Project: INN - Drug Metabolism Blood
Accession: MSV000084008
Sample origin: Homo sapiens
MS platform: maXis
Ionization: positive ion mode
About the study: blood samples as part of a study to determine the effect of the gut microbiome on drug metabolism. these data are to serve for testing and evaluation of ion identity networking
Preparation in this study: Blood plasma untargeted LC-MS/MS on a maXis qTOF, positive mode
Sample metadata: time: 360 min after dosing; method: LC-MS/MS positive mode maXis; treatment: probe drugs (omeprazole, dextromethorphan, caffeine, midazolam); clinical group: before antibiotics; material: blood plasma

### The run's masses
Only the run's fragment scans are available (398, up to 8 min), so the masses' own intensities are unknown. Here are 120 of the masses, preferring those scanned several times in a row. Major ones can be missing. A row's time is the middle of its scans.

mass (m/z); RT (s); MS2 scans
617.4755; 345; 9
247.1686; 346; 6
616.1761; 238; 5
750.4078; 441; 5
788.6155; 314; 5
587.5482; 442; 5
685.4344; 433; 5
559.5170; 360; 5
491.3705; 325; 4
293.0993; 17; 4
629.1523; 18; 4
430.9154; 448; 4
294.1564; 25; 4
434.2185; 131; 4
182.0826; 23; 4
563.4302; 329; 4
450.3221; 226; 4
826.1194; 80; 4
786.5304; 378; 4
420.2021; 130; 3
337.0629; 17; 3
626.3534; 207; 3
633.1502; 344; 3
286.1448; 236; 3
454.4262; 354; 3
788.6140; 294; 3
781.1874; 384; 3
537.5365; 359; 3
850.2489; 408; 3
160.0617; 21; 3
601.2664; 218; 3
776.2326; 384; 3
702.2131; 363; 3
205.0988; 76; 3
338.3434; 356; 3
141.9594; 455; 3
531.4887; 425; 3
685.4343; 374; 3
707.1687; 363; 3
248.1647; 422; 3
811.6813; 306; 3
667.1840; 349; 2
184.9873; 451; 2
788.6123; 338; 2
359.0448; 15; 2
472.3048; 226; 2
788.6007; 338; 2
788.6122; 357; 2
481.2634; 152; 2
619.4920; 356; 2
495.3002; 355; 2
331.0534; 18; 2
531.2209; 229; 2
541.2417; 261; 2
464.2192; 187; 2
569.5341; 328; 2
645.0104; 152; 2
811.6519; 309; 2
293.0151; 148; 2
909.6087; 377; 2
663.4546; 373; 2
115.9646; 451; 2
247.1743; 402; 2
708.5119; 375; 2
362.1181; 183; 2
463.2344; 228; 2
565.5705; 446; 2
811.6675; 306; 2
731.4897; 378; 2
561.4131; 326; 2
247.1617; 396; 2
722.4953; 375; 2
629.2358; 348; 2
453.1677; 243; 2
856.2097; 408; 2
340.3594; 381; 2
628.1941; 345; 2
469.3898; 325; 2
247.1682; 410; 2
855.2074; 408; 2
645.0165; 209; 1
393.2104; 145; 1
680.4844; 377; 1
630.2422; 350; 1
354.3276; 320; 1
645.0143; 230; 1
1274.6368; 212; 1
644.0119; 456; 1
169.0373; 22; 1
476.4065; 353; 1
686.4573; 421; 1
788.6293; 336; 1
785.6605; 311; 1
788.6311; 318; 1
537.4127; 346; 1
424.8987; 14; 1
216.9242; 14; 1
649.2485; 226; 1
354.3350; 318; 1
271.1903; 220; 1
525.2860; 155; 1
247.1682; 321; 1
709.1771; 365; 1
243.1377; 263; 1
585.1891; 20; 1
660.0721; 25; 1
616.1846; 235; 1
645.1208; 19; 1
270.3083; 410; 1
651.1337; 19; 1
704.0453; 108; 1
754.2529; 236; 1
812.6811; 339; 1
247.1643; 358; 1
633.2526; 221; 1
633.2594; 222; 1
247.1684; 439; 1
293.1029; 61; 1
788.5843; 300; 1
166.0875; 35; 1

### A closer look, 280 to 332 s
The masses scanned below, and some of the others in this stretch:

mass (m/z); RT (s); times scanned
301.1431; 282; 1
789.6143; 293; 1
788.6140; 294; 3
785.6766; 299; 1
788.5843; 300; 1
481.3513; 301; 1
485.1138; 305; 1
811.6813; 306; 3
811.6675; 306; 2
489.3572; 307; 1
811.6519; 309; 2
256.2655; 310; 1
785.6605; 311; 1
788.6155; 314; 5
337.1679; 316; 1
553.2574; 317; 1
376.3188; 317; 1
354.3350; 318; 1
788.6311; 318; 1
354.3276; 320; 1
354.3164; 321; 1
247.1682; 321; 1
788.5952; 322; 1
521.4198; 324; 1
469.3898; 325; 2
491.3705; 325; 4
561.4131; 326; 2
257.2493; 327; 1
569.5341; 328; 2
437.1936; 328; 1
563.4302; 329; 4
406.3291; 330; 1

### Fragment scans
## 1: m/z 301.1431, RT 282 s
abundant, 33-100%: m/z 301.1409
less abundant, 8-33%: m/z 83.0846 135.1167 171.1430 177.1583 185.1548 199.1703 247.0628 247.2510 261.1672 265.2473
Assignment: Tentative composition C16H22NaO4+. A better scan would help confirm this.

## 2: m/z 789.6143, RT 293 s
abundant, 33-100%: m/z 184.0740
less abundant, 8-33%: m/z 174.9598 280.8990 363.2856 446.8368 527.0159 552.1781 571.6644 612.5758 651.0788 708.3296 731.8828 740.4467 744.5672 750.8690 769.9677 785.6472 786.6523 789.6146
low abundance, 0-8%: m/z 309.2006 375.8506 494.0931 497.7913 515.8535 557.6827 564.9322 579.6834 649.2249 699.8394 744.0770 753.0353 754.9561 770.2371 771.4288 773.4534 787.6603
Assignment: Tentative composition C43H86N2O8P+.

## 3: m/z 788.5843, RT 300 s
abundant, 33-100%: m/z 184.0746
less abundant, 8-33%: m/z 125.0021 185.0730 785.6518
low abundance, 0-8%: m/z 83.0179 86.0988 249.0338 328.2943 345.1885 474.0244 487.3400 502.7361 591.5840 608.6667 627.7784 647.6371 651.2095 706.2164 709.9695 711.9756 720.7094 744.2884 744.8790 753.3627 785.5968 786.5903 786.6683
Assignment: Tentative composition C43H83NO9P+.
Peaks:
- 487.3400: C23H52O8P+

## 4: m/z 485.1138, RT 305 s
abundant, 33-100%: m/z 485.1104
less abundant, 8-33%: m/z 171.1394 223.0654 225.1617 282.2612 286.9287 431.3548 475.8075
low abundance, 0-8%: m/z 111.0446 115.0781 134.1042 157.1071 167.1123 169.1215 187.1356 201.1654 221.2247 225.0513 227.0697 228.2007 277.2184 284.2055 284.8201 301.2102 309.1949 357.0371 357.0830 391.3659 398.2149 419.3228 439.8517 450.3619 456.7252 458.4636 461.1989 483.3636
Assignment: Tentative composition C23H21F3N2NaO3S+. Another ion of the same compound would help confirm this.

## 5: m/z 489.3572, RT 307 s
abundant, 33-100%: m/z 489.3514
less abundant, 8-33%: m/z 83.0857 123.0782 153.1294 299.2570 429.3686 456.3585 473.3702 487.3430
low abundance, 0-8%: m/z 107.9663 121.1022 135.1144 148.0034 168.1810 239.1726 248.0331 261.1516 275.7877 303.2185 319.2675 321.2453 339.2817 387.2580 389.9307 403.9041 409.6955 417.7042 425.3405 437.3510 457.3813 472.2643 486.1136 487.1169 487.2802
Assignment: Composition C30H49O5+; not identified further. A better scan would help confirm this.

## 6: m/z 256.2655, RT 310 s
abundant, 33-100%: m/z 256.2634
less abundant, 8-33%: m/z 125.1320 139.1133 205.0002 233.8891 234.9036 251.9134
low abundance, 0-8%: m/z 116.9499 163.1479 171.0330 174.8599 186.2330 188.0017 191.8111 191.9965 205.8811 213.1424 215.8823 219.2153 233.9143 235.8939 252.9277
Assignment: Tentative composition C16H34NO+. A better scan would help confirm this.

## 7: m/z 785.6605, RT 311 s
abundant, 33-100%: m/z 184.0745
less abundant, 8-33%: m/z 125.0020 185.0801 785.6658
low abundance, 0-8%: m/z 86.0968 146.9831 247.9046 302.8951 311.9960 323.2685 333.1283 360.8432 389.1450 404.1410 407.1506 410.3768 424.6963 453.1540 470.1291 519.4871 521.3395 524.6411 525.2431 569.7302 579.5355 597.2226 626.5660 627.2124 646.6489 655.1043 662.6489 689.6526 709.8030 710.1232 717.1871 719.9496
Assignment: C45H90N2O6P+; most likely C45H89N2O6P as [M+H]+. No structure assigned. Class: Sphingolipids.
Peaks:
- 86.0968: C5H12N+

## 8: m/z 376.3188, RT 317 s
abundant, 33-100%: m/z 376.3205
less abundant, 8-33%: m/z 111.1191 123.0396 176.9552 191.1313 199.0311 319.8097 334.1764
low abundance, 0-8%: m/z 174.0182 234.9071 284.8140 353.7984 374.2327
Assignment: Tentative composition C24H42NO2+. A better scan would help confirm this.

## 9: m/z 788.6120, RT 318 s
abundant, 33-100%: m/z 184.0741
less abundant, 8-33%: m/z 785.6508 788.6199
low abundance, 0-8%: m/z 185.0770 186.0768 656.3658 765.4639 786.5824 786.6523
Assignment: Likely the lipid PC 36:1 (C44H86NO8P, [M+H]+).

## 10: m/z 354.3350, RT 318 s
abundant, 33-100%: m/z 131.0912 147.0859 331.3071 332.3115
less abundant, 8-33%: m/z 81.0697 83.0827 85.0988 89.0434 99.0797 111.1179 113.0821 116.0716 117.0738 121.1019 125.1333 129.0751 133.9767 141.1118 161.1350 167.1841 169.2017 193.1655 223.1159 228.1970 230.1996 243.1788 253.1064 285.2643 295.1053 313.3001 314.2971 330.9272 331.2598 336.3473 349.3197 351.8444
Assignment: Tentative composition C22H44NO2+. A better scan would help confirm this. Much of the strong signal is not assigned to this ion.

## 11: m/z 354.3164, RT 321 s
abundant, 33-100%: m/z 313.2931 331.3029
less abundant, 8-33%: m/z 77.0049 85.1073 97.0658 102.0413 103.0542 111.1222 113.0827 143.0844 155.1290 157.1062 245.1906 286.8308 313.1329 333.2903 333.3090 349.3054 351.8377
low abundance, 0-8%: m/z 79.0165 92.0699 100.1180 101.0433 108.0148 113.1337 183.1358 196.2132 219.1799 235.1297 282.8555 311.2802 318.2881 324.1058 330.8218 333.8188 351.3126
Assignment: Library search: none. No confident formula. Low-mass fragments fit 113.1337 C8H17+, 92.0699 C3H10NO2+.

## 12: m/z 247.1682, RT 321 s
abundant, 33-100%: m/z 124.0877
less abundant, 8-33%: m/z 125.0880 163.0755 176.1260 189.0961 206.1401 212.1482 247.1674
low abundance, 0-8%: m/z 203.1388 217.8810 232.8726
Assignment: Tentative composition C16H23O2+.
Peaks:
- 163.0755: C10H11O2+ loss of C6H12
- 247.1674: C16H23O2+ precursor

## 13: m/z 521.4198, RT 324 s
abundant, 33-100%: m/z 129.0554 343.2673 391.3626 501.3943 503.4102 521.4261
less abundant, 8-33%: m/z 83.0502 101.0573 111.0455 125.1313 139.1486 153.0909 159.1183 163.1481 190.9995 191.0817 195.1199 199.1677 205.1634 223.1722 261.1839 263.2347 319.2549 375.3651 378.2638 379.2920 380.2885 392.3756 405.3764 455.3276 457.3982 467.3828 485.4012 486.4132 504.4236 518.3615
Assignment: Tentative composition C32H57O5+. A better scan would help confirm this.

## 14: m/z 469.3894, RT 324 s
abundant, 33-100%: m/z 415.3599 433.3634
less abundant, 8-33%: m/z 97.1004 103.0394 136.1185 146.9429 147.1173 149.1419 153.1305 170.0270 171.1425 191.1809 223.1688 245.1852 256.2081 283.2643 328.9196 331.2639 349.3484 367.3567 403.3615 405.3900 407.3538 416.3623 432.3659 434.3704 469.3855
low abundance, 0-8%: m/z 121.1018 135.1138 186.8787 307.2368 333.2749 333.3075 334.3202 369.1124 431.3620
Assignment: Tentative composition C28H53O5+.
Peaks:
- 97.1004: C7H13+
- 103.0394: C4H7O3+
- 121.1018: C9H13+
- 147.1173: C11H15+
- 191.1809: C14H23+
- 223.1688: C14H23O2+
- 283.2643: C18H35O2+ loss of C10H18O3
- 349.3484: C24H45O+ loss of C4H8O4
- 367.3567: C24H47O2+ loss of C4H6O3
- 403.3615: C27H47O2+
- 407.3538: C26H47O3+ loss of C2H6O2
- 415.3599: C28H47O2+ loss of 3 H2O
- 433.3634: C28H49O3+ loss of 2 H2O
- 469.3855: C28H53O5+ precursor

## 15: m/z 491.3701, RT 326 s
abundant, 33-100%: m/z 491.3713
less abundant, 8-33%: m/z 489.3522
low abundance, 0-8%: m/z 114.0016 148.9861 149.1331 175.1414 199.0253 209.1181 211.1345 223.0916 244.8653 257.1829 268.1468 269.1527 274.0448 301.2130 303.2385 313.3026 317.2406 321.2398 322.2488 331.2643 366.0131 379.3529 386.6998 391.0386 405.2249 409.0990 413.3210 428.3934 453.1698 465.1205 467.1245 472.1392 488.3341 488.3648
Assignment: Tentative composition C30H51O5+. A better scan would help confirm this.

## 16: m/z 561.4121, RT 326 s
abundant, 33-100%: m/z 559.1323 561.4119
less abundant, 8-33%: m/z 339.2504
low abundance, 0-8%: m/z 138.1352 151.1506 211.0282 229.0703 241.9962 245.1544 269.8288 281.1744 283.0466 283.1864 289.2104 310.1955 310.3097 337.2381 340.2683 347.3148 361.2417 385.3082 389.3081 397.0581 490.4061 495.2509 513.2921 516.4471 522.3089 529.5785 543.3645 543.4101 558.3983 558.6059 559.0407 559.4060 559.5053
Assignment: Tentative composition C32H58NaO6+. A better scan would help confirm this.

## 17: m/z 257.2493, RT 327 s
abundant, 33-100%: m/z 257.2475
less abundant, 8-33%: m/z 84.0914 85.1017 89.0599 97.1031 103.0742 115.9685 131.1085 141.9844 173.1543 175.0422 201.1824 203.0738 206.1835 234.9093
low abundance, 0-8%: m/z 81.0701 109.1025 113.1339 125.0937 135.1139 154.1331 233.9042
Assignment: C16H33O2+; most likely C16H32O2 as [M+H]+. No structure assigned.
Peaks:
- 81.0701: C6H9+
- 85.1017: C6H13+ loss of C10H20O2
- 97.1031: C7H13+ loss of C9H20O2
- 103.0742: C5H11O2+ loss of C11H22
- 109.1025: C8H13+
- 113.1339: C8H17+ loss of C8H16O2
- 131.1085: C7H15O2+ loss of C9H18
- 173.1543: C10H21O2+ loss of C6H12
- 257.2475: C16H33O2+ precursor
Possible structures for C16H32O2 [M+H]+ (probability):
- Methyl pentadecanoate, CCCCCCCCCCCCCCC(=O)OC 0.13
- Palmitic acid, CCCCCCCCCCCCCCCC(=O)O 0.04
- Ethyl myristate, CCCCCCCCCCCCCC(=O)OCC 0.04
- none of these 0.79

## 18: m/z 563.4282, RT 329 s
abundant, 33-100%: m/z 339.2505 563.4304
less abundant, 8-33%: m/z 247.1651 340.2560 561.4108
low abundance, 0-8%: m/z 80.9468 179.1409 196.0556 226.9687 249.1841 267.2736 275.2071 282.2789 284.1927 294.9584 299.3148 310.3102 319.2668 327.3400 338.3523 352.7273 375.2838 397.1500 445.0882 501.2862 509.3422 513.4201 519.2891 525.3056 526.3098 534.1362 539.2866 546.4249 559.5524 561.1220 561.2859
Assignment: C32H60NaO6+; most likely C32H60O6 as [M+Na]+. No structure assigned. A better scan would help confirm this.
Peaks:
- 247.1651: C14H24NaO2+
- 563.4304: C32H60NaO6+ precursor

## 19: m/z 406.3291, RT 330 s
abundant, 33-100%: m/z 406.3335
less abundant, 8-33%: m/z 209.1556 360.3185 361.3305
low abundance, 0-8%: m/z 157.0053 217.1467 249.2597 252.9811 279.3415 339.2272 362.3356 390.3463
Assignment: Tentative composition C25H44NO3+. A better scan would help confirm this.

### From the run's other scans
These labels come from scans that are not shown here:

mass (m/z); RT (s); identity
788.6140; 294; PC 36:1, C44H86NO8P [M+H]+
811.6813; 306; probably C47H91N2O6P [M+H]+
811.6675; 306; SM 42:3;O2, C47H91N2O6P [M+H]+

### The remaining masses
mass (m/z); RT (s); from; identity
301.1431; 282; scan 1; tentatively C16H22NaO4+
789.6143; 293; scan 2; tentatively C43H86N2O8P+
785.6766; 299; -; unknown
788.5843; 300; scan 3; tentatively C43H83NO9P+
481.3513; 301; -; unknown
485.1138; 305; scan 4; tentatively C23H21F3N2NaO3S+
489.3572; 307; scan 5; probably C30H49O5+
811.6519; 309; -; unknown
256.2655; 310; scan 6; tentatively C16H34NO+
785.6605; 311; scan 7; probably C45H89N2O6P [M+H]+
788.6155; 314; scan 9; likely PC 36:1, C44H86NO8P [M+H]+
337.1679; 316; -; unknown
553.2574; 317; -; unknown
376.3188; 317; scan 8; tentatively C24H42NO2+
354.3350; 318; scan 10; tentatively C22H44NO2+ (the spectrum may be mixed)
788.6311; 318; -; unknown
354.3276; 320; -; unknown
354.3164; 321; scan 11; unknown
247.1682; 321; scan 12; tentatively C16H23O2+
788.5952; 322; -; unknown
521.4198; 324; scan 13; tentatively C32H57O5+
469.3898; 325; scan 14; tentatively C28H53O5+
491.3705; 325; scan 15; tentatively C30H51O5+
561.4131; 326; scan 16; tentatively C32H58NaO6+
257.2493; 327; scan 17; probably C16H32O2 [M+H]+
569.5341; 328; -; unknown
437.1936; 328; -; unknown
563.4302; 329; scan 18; probably C32H60O6 [M+Na]+
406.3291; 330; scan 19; tentatively C25H44NO3+